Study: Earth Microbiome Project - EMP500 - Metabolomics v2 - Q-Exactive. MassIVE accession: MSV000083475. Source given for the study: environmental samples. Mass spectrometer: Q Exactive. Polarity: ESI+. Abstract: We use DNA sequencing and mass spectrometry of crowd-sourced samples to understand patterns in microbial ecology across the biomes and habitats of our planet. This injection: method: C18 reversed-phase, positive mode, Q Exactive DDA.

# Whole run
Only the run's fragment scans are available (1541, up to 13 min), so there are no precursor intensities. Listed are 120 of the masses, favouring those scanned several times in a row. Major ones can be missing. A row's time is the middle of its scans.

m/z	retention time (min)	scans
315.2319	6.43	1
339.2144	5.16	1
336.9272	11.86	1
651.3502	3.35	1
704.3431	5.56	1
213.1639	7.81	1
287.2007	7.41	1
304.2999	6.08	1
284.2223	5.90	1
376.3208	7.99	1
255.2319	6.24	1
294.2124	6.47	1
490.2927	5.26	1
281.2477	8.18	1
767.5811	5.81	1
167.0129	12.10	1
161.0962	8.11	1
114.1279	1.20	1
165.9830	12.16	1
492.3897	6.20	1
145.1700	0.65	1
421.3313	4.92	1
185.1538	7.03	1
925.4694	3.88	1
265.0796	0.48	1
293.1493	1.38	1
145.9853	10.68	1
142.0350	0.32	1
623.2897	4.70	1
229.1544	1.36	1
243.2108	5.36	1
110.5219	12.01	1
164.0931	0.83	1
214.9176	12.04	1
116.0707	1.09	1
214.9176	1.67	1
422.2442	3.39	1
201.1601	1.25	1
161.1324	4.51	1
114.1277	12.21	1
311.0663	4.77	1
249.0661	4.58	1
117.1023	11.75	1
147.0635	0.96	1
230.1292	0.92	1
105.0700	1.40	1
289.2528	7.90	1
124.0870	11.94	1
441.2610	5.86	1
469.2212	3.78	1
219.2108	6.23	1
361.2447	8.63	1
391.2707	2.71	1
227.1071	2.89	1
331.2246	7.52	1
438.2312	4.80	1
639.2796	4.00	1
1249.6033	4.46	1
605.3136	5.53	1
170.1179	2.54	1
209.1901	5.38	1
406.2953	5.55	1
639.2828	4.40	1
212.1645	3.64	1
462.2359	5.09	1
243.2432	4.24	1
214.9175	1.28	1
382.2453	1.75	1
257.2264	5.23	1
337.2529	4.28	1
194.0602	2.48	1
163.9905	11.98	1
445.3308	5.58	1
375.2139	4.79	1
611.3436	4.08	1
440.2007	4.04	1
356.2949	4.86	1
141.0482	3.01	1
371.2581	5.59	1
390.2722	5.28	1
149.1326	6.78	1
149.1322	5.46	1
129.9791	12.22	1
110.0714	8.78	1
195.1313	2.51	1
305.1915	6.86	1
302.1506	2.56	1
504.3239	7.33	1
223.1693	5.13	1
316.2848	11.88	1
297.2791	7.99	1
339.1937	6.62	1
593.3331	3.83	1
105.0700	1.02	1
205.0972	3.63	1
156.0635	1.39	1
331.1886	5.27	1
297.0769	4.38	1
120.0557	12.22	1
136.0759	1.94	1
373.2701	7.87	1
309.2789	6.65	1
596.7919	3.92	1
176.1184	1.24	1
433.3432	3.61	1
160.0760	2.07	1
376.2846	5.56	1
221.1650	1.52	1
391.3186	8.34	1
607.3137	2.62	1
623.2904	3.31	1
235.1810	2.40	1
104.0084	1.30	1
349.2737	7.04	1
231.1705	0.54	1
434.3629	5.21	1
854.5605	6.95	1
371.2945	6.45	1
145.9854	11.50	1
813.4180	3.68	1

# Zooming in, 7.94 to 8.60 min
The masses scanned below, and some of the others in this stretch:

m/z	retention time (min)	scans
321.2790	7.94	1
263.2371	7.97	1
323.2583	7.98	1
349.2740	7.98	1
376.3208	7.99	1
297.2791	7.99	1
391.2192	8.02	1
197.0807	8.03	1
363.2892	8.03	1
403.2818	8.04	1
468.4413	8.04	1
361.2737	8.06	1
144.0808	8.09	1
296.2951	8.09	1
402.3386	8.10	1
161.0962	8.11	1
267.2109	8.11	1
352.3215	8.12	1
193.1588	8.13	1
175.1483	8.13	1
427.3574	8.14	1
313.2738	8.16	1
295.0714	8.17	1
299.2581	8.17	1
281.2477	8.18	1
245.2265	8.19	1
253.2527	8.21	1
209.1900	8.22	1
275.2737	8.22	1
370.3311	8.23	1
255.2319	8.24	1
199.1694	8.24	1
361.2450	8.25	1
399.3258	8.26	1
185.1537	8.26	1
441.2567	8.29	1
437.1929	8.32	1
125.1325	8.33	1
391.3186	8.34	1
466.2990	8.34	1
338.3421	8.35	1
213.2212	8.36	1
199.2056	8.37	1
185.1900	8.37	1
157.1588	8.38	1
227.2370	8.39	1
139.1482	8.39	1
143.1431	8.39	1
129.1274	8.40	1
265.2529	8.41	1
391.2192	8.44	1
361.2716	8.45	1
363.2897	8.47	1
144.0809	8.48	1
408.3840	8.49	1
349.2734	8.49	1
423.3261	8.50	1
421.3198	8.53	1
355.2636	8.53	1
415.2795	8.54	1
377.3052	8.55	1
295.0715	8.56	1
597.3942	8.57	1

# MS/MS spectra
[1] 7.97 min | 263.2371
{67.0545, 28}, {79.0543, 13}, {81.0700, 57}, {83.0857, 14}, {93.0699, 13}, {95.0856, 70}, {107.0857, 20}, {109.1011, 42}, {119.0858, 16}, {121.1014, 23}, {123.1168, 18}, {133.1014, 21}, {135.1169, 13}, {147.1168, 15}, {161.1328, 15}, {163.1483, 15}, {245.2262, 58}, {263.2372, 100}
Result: Composition C18H31O+; not identified further. Class: Fatty Acyls.
Assigned peaks:
  67.0545 = C5H7+
  79.0543 = C6H7+
  81.0700 = C6H9+
  83.0857 = C6H11+
  93.0699 = C7H9+
  95.0856 = C7H11+
  107.0857 = C8H11+
  109.1011 = C8H13+
  119.0858 = C9H11+
  121.1014 = C9H13+
  123.1168 = C9H15+
  133.1014 = C10H13+
  135.1169 = C10H15+
  147.1168 = C11H15+
  161.1328 = C12H17+
  163.1483 = C12H19+
  245.2262 = C18H29+ loss of H2O
  263.2372 = C18H31O+ precursor

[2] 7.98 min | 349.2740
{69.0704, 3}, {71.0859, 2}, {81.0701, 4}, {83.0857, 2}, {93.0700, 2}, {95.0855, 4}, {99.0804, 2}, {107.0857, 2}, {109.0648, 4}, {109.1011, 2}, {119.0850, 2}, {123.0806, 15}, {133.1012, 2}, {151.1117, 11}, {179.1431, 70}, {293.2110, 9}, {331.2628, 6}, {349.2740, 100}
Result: [M+H]+ of C22H36O3; a weak lead is 12,15-Epoxy-13,14-dimethyleicosa-10,12,14-trienoic acid, CCCCCc1oc(C=CCCCCCCCCC(=O)O)c(C)c1C or something close to it.
Assigned peaks:
  69.0704 = C5H9+
  81.0701 = C6H9+
  95.0855 = C7H11+
  109.0648 = C7H9O+
  123.0806 = C8H11O+
  151.1117 = C10H15O+
  179.1431 = C12H19O+
  293.2110 = C18H29O3+ loss of C4H8
  331.2628 = C22H35O2+ loss of H2O
  349.2740 = C22H37O3+ precursor

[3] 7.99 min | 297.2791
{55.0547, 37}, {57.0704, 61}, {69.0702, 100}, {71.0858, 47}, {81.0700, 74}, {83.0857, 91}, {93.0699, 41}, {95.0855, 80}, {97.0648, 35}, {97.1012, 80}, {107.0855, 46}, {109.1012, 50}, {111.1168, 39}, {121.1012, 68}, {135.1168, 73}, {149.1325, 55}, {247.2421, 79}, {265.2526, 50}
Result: A weak lead: FA 18:1 methyl ester, C19H36O2, [M+H]+.
Assigned peaks:
  55.0547 = C4H7+
  57.0704 = C4H9+
  69.0702 = C5H9+
  71.0858 = C5H11+
  81.0700 = C6H9+
  83.0857 = C6H11+
  93.0699 = C7H9+
  95.0855 = C7H11+
  97.0648 = C6H9O+
  97.1012 = C7H13+
  107.0855 = C8H11+
  109.1012 = C8H13+
  111.1168 = C8H15+
  121.1012 = C9H13+
  135.1168 = C10H15+
  149.1325 = C11H17+
  247.2421 = C18H31+
  265.2526 = C18H33O+ loss of CH4O

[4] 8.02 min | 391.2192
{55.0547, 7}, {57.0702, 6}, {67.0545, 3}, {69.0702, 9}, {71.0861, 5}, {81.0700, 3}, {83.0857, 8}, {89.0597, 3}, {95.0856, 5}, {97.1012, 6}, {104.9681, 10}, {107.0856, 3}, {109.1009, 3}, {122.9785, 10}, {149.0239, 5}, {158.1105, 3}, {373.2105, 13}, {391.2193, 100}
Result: Fragments with one fitting formula: 109.1009 C8H13+, 107.0856 C8H11+, 97.1012 C7H13+, 95.0856 C7H11+, 89.0597 C4H9O2+, 83.0857 C6H11+, 81.0700 C6H9+, 69.0702 C5H9+, 67.0545 C5H7+, 57.0702 C4H9+, 55.0547 C4H7+. Often a marker: 89.0597 (polyethylene glycol unit); isomers are possible.

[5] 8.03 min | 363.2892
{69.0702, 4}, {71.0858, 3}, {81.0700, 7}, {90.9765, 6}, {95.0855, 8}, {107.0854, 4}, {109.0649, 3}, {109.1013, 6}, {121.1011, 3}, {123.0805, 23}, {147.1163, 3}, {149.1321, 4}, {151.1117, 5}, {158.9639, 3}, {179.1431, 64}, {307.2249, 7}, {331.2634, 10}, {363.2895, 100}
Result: [M+H]+ of C23H38O3; a weak lead is methyl 11-(3,4-dimethyl-5-pentylfuran-2-yl)undec-10-enoate, CCCCCc1oc(C=CCCCCCCCCC(=O)OC)c(C)c1C or something close to it.
Assigned peaks:
  69.0702 = C5H9+
  71.0858 = C5H11+
  81.0700 = C6H9+
  95.0855 = C7H11+
  107.0854 = C8H11+
  109.0649 = C7H9O+
  109.1013 = C8H13+
  121.1011 = C9H13+
  123.0805 = C8H11O+
  147.1163 = C11H15+
  149.1321 = C11H17+
  151.1117 = C10H15O+
  179.1431 = C12H19O+
  331.2634 = C22H35O2+ loss of CH4O
  363.2895 = C23H39O3+ precursor

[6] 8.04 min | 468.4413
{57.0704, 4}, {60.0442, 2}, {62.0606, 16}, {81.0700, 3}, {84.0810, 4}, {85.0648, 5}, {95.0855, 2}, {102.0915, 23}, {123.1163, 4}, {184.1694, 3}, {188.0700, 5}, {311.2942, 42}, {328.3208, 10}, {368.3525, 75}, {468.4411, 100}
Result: Likely CCCCCCCCCCCCCCCCCC(=O)OCCN1C(C)(C)CC(O)CC1(C)C or a close isomer (C29H57NO3, [M+H]+). Class: Fatty Acyls.
Assigned peaks:
  57.0704 = C4H9+
  62.0606 = C2H8NO+
  81.0700 = C6H9+
  84.0810 = C5H10N+
  85.0648 = C5H9O+
  102.0915 = C5H12NO+
  123.1163 = C9H15+
  311.2942 = C20H39O2+
  328.3208 = C20H42NO2+
  368.3525 = C23H46NO2+
  468.4411 = C29H58NO3+ precursor

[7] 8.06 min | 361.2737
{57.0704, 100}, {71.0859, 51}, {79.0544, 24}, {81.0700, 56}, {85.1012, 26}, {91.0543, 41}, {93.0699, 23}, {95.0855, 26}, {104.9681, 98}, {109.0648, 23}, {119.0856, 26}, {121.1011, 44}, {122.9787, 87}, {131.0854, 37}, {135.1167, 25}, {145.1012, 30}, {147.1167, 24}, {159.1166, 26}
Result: Best ion formula, uncertain: C23H37O3+.
Assigned peaks:
  57.0704 = C4H9+
  71.0859 = C5H11+
  79.0544 = C6H7+
  81.0700 = C6H9+
  85.1012 = C6H13+
  91.0543 = C7H7+
  93.0699 = C7H9+
  95.0855 = C7H11+
  109.0648 = C7H9O+
  119.0856 = C9H11+
  121.1011 = C9H13+
  131.0854 = C10H11+
  135.1167 = C10H15+
  145.1012 = C11H13+
  147.1167 = C11H15+
  159.1166 = C12H15+

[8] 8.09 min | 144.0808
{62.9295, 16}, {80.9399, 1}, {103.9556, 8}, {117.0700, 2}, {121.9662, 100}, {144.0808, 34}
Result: Likely inorganic or metal-containing ion.

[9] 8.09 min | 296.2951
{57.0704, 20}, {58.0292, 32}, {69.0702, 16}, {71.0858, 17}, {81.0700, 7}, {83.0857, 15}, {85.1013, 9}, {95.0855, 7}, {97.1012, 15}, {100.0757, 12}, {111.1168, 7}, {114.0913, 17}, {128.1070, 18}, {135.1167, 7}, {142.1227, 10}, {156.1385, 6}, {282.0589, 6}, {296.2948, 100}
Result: A weak lead: FA 18:1 amide of methylamine, C19H37NO, [M+H]+.
Assigned peaks:
  57.0704 = C4H9+
  58.0292 = C2H4NO+
  69.0702 = C5H9+
  71.0858 = C5H11+
  81.0700 = C6H9+
  83.0857 = C6H11+
  85.1013 = C6H13+
  95.0855 = C7H11+
  97.1012 = C7H13+
  100.0757 = C5H10NO+
  111.1168 = C8H15+
  114.0913 = C6H12NO+
  128.1070 = C7H14NO+
  135.1167 = C10H15+
  142.1227 = C8H16NO+
  156.1385 = C9H18NO+
  296.2948 = C19H38NO+ precursor

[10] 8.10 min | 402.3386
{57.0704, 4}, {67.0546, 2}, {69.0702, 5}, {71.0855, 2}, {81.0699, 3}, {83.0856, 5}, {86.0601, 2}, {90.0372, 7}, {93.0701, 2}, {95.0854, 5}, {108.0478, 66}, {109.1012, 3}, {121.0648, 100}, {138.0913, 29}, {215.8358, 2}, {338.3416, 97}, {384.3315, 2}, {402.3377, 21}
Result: Fragments with one fitting formula: 138.0913 C8H12NO+, 121.0648 C8H9O+, 95.0854 C7H11+, 83.0856 C6H11+.

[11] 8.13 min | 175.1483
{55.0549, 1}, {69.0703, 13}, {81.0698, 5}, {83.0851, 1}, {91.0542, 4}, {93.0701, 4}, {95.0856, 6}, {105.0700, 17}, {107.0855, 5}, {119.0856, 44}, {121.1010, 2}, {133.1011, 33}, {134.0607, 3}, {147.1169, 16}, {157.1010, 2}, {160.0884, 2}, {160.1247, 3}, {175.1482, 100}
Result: Composition C13H19+; not identified further.
Assigned peaks:
  69.0703 = C5H9+
  81.0698 = C6H9+ loss of C7H10
  91.0542 = C7H7+ loss of C6H12
  93.0701 = C7H9+ loss of C6H10
  95.0856 = C7H11+ loss of C6H8
  105.0700 = C8H9+ loss of C5H10
  107.0855 = C8H11+ loss of C5H8
  119.0856 = C9H11+ loss of C4H8
  133.1011 = C10H13+ loss of C3H6
  147.1169 = C11H15+ loss of C2H4
  175.1482 = C13H19+ precursor
Ranked candidates for C13H20O [M+H-H2O]+:
  2,5,5-trimethyl-1,3,6,7-tetrahydronaphthalen-2-ol, CC1(O)CC=C2C(=CCCC2(C)C)C1 (0.12)
  CC1=CC2=CC(O)CC(C)(C)C2CC1 (in silico) (0.03)
  something else (0.85)

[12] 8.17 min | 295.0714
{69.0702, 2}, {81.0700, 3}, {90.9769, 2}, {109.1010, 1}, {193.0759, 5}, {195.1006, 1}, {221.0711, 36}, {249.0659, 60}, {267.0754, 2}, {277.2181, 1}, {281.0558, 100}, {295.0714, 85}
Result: Composition C16H11N2O4+; not identified further.
Assigned peaks:
  193.0759 = C13H9N2+
  221.0711 = C14H9N2O+ loss of C2H2O3
  249.0659 = C15H9N2O2+ loss of CH2O2
  281.0558 = C15H9N2O4+ loss of CH2
  295.0714 = C16H11N2O4+ precursor

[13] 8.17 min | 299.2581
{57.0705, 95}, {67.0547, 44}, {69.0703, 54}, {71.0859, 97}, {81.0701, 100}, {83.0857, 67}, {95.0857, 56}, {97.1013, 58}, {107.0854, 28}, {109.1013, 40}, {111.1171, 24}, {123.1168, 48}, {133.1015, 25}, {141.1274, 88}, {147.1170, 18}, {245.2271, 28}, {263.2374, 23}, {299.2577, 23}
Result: C18H35O3+; most likely C18H34O3 as [M+H]+. No structure assigned.
Assigned peaks:
  57.0705 = C4H9+
  67.0547 = C5H7+
  69.0703 = C5H9+
  71.0859 = C5H11+
  81.0701 = C6H9+
  83.0857 = C6H11+
  95.0857 = C7H11+
  97.1013 = C7H13+
  107.0854 = C8H11+
  109.1013 = C8H13+
  111.1171 = C8H15+
  123.1168 = C9H15+
  133.1015 = C10H13+
  141.1274 = C9H17O+
  147.1170 = C11H15+
  245.2271 = C18H29+ loss of 3 H2O
  263.2374 = C18H31O+ loss of 2 H2O
  299.2577 = C18H35O3+ precursor

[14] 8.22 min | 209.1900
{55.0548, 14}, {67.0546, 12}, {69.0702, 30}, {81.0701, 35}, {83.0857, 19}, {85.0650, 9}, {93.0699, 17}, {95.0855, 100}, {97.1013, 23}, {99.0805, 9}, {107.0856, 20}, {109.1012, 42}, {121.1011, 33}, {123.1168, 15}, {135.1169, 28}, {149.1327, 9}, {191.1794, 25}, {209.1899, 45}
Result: Composition C14H25O+; not identified further. Class: Fatty Acyls.
Assigned peaks:
  55.0548 = C4H7+
  67.0546 = C5H7+
  69.0702 = C5H9+
  81.0701 = C6H9+
  83.0857 = C6H11+
  85.0650 = C5H9O+
  93.0699 = C7H9+
  95.0855 = C7H11+
  97.1013 = C7H13+
  99.0805 = C6H11O+
  107.0856 = C8H11+
  109.1012 = C8H13+
  121.1011 = C9H13+ loss of C5H12O
  123.1168 = C9H15+ loss of C5H10O
  135.1169 = C10H15+ loss of C4H10O
  149.1327 = C11H17+ loss of C3H8O
  191.1794 = C14H23+ loss of H2O
  209.1899 = C14H25O+ precursor

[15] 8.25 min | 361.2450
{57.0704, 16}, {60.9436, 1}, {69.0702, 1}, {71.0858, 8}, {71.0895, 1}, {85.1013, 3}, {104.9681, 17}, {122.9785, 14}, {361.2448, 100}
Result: Fragments with one fitting formula: 85.1013 C6H13+, 71.0858 C5H11+, 69.0702 C5H9+.

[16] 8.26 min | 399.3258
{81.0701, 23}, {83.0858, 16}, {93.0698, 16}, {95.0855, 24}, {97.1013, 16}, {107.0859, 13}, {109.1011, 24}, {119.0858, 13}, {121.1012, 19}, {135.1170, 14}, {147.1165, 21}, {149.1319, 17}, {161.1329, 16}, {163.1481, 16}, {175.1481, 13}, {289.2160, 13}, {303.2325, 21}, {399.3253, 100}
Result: C27H43O2+; most likely C27H46O4 as [M+H-2H2O]+. No structure assigned. Class: Steroids and steroid derivatives.
Assigned peaks:
  81.0701 = C6H9+
  83.0858 = C6H11+
  93.0698 = C7H9+
  95.0855 = C7H11+
  97.1013 = C7H13+
  107.0859 = C8H11+
  109.1011 = C8H13+
  119.0858 = C9H11+
  121.1012 = C9H13+
  135.1170 = C10H15+
  147.1165 = C11H15+
  149.1319 = C11H17+
  161.1329 = C12H17+
  163.1481 = C12H19+
  175.1481 = C13H19+
  289.2160 = C19H29O2+
  303.2325 = C20H31O2+ loss of C7H12
  399.3253 = C27H43O2+ precursor
Ranked candidates:
  3beta,7beta-Dihydroxy-5beta-cholestan-26-oic acid, CC(CCCC(C)C1CCC2C3C(O)CC4CC(O)CCC4(C)C3CCC12C)C(=O)O as [M+H-2H2O]+ (0.20)
  3-hydroxy-5-cholestenoic acid, CC(CCCC(C)C1CCC2C3CC=C4CC(O)CCC4(C)C3CCC12C)C(=O)O as [M+H-H2O]+ (0.20)
  something else (0.60)

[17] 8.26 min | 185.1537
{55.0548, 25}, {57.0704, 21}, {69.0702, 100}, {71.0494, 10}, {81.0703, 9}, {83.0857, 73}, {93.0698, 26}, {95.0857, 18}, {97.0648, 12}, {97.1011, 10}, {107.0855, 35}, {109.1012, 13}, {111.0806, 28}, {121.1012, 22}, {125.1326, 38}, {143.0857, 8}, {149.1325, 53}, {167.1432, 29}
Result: Likely delta-Undecalactone, CCCCCCC1CCCC(=O)O1 or a close isomer (C11H20O2, [M+H]+).
Assigned peaks:
  55.0548 = C4H7+
  57.0704 = C4H9+
  69.0702 = C5H9+
  71.0494 = C4H7O+
  81.0703 = C6H9+
  83.0857 = C6H11+
  93.0698 = C7H9+
  95.0857 = C7H11+ loss of C4H10O2
  97.0648 = C6H9O+ loss of C5H12O
  97.1011 = C7H13+ loss of C4H8O2
  107.0855 = C8H11+
  109.1012 = C8H13+ loss of C3H8O2
  111.0806 = C7H11O+ loss of C4H10O
  121.1012 = C9H13+
  125.1326 = C9H17+ loss of C2H4O2
  149.1325 = C11H17+ loss of 2 H2O
  167.1432 = C11H19O+ loss of H2O
Ranked candidates:
  delta-Undecalactone, CCCCCCC1CCCC(=O)O1 as [M+H]+ (0.15)
  11-hydroxyundecanoic acid, O=C(O)CCCCCCCCCCO as [M+H-H2O]+ (0.06)
  CCCCCCC1(C)CCC(=O)O1 as [M+H]+ (0.04)
  something else (0.75)

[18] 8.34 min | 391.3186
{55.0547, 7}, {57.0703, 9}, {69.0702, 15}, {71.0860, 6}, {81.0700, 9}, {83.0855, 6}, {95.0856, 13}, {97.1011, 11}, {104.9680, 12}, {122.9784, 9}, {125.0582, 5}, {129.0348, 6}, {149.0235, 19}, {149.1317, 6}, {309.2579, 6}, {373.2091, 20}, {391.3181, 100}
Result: Best ion formula, uncertain: C23H44NaO3+. This ion alone may not settle the call.
Assigned peaks:
  55.0547 = C4H7+
  57.0703 = C4H9+
  69.0702 = C5H9+
  71.0860 = C5H11+
  81.0700 = C6H9+
  83.0855 = C6H11+
  95.0856 = C7H11+
  97.1011 = C7H13+
  125.0582 = C5H10NaO2+
  149.1317 = C11H17+
  391.3181 = C23H44NaO3+ precursor

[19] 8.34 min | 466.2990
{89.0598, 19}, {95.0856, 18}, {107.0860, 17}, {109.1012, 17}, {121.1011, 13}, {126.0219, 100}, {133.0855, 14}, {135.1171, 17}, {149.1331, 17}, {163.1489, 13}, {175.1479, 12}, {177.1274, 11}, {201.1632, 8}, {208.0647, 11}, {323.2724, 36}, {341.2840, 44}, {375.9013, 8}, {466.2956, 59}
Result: Fragments with one fitting formula: 135.1171 C10H15+, 133.0855 C6H13O3+, 121.1011 C9H13+, 109.1012 C8H13+, 107.0860 C8H11+, 95.0856 C7H11+, 89.0598 C4H9O2+. Often a marker: 89.0598 (polyethylene glycol unit); isomers are possible.

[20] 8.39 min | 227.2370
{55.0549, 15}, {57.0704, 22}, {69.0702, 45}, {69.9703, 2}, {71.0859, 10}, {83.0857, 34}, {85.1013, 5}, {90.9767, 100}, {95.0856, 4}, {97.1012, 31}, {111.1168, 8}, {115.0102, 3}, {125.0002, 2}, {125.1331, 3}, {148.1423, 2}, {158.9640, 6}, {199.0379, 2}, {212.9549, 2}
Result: Composition C15H31O+; not identified further.
Assigned peaks:
  55.0549 = C4H7+
  57.0704 = C4H9+
  69.0702 = C5H9+
  71.0859 = C5H11+
  83.0857 = C6H11+
  85.1013 = C6H13+
  97.1012 = C7H13+
  111.1168 = C8H15+

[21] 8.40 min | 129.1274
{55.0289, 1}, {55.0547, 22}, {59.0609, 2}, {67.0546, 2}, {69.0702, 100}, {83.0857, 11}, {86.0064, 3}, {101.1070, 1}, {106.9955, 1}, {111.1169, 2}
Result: C8H17O+; most likely C8H16O as [M+H]+. No structure assigned.
Assigned peaks:
  55.0547 = C4H7+ loss of C4H10O
  69.0702 = C5H9+ loss of C3H8O
  83.0857 = C6H11+ loss of C2H6O

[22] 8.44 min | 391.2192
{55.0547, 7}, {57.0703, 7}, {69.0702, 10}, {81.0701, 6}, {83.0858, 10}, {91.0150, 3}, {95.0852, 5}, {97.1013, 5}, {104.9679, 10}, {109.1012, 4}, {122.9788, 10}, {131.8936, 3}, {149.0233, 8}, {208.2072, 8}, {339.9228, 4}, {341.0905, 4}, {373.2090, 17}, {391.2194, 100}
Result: Losses from the precursor: H2O to 373.2090. Fragments with one fitting formula: 109.1012 C8H13+, 97.1013 C7H13+, 95.0852 C7H11+, 83.0858 C6H11+, 81.0701 C6H9+, 69.0702 C5H9+, 57.0703 C4H9+, 55.0547 C4H7+.

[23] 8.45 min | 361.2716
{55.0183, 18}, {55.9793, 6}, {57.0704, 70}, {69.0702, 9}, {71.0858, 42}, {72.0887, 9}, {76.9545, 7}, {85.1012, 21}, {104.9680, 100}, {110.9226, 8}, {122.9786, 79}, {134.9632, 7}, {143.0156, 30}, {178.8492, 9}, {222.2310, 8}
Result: Composition C21H38NaO3+; not identified further. This ion alone may not settle the call.

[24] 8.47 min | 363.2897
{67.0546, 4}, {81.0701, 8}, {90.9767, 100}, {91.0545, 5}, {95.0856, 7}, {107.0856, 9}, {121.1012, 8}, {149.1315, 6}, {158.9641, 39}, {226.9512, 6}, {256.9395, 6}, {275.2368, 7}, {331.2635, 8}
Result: Best ion formula, uncertain: C23H39O3+. This scan alone may not settle the call. Much of the strong signal is not assigned to this ion.

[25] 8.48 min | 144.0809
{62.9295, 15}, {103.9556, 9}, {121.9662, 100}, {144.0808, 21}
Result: Likely inorganic or metal-containing ion.

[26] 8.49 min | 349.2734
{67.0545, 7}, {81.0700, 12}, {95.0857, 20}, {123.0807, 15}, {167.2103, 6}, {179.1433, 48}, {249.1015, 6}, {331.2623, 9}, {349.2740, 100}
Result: Best ion formula, uncertain: C22H37O3+. This scan alone may not settle the call.
Assigned peaks:
  67.0545 = C5H7+
  81.0700 = C6H9+
  95.0857 = C7H11+
  123.0807 = C8H11O+
  179.1433 = C12H19O+
  331.2623 = C22H35O2+ loss of H2O
  349.2740 = C22H37O3+ precursor

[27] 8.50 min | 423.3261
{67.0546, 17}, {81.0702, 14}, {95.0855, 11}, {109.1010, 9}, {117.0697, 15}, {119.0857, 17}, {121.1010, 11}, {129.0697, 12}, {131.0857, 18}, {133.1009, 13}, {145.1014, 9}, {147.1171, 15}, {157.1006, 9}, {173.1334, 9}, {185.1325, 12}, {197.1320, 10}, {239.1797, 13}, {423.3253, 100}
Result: Best ion formula, uncertain: C29H43O2+.
Assigned peaks:
  67.0546 = C5H7+
  81.0702 = C6H9+
  95.0855 = C7H11+
  109.1010 = C8H13+
  117.0697 = C9H9+
  119.0857 = C9H11+
  121.1010 = C9H13+
  129.0697 = C10H9+
  131.0857 = C10H11+
  133.1009 = C10H13+
  145.1014 = C11H13+
  147.1171 = C11H15+
  157.1006 = C12H13+
  173.1334 = C13H17+
  185.1325 = C14H17+
  197.1320 = C15H17+
  239.1797 = C18H23+
  423.3253 = C29H43O2+ precursor

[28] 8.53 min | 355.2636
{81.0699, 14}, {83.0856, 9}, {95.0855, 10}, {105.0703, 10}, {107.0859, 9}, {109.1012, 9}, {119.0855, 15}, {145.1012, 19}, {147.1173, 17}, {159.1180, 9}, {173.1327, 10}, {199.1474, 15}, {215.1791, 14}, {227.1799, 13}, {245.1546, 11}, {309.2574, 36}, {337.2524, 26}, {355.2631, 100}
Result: Composition C24H35O2+; not identified further.
Assigned peaks:
  81.0699 = C6H9+
  83.0856 = C6H11+
  95.0855 = C7H11+
  105.0703 = C8H9+
  107.0859 = C8H11+
  109.1012 = C8H13+
  119.0855 = C9H11+
  145.1012 = C11H13+
  147.1173 = C11H15+
  173.1327 = C13H17+
  199.1474 = C15H19+
  215.1791 = C16H23+
  227.1799 = C17H23+
  245.1546 = C16H21O2+
  309.2574 = C23H33+ loss of CH2O2
  337.2524 = C24H33O+ loss of H2O
  355.2631 = C24H35O2+ precursor

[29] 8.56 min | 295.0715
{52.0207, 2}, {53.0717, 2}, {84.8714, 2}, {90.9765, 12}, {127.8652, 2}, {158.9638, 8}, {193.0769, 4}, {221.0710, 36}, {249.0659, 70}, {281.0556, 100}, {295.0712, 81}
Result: Composition C16H11N2O4+; not identified further.
Assigned peaks:
  193.0769 = C13H9N2+
  221.0710 = C14H9N2O+ loss of C2H2O3
  249.0659 = C15H9N2O2+ loss of CH2O2
  281.0556 = C15H9N2O4+ loss of CH2
  295.0712 = C16H11N2O4+ precursor

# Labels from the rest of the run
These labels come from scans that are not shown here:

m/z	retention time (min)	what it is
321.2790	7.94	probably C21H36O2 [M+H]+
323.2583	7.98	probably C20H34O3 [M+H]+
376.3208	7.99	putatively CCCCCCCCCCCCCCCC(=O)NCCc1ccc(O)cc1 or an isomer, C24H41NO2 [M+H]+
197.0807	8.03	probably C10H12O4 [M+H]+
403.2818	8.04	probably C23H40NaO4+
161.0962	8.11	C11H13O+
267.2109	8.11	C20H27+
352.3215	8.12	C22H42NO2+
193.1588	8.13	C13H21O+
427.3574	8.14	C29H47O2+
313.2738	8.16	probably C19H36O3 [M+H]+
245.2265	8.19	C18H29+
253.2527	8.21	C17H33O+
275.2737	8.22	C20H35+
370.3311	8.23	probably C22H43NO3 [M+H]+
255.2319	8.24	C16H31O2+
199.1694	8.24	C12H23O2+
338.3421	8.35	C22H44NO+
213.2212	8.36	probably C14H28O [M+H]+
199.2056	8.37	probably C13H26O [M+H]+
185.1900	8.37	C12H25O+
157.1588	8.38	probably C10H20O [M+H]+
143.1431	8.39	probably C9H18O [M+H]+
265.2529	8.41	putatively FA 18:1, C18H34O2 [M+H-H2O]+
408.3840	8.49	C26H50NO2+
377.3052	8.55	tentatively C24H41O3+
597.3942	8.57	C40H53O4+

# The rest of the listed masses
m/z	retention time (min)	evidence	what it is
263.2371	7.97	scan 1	C18H31O+
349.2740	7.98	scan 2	tentatively 12,15-Epoxy-13,14-dimethyleicosa-10,12,14-trienoic acid or an isomer, C22H36O3 [M+H]+
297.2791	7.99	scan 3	tentatively FA 18:1 methyl ester, C19H36O2 [M+H]+
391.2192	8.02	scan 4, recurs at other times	unknown (perhaps background, or a peak's tail)
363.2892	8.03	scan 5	tentatively methyl 11-(3,4-dimethyl-5-pentylfuran-2-yl)undec-10-enoate or an isomer, C23H38O3 [M+H]+
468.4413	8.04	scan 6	likely CCCCCCCCCCCCCCCCCC(=O)OCCN1C(C)(C)CC(O)CC1(C)C or an isomer, C29H57NO3 [M+H]+, usually a lab contaminant
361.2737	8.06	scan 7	tentatively C23H37O3+
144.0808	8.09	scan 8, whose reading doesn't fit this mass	unknown
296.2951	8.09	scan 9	tentatively FA 18:1 amide of methylamine, C19H37NO [M+H]+
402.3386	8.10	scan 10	unknown
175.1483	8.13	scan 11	C13H19+
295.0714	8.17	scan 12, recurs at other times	C16H11N2O4+ (perhaps background, or a peak's tail)
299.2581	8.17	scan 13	probably C18H34O3 [M+H]+
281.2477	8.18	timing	probably [M+H-H2O]+ of the molecule that gives 299.2581 (C18H34O3)
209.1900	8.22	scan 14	C14H25O+
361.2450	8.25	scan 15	unknown
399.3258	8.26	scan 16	probably C27H46O4 [M+H-2H2O]+
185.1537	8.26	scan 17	likely delta-Undecalactone or an isomer, C11H20O2 [M+H]+
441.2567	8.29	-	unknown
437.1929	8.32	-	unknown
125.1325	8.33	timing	probably [M+H-H2O]+ of the molecule that gives 143.1431 (C9H18O)
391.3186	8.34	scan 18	tentatively C23H44NaO3+
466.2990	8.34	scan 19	unknown
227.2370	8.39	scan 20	C15H31O+
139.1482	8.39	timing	probably [M+H-H2O]+ of the molecule that gives 157.1588 (C10H20O)
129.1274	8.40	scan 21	probably C8H16O [M+H]+
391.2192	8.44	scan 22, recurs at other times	unknown (perhaps background, or a peak's tail)
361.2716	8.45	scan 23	probably C21H38NaO3+
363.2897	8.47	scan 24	tentatively C23H39O3+ (the spectrum may be mixed)
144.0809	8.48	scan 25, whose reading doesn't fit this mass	unknown
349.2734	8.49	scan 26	tentatively C22H37O3+
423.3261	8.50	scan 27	tentatively C29H43O2+
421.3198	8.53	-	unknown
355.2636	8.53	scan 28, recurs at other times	C24H35O2+ (perhaps background, or a peak's tail)
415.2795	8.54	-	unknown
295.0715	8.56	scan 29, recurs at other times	C16H11N2O4+ (perhaps background, or a peak's tail)

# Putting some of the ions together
- At 8.17 min, 2 masses probably come from one molecule, C18H34O3: 299.2581 [M+H]+ and 281.2477 [M+H-H2O]+.
- At 8.38 min, 2 masses probably come from one molecule, C10H20O: 157.1588 [M+H]+ and 139.1482 [M+H-H2O]+.
- At 8.39 min, 2 masses probably come from one molecule, C9H18O: 143.1431 [M+H]+ and 125.1325 [M+H-H2O]+.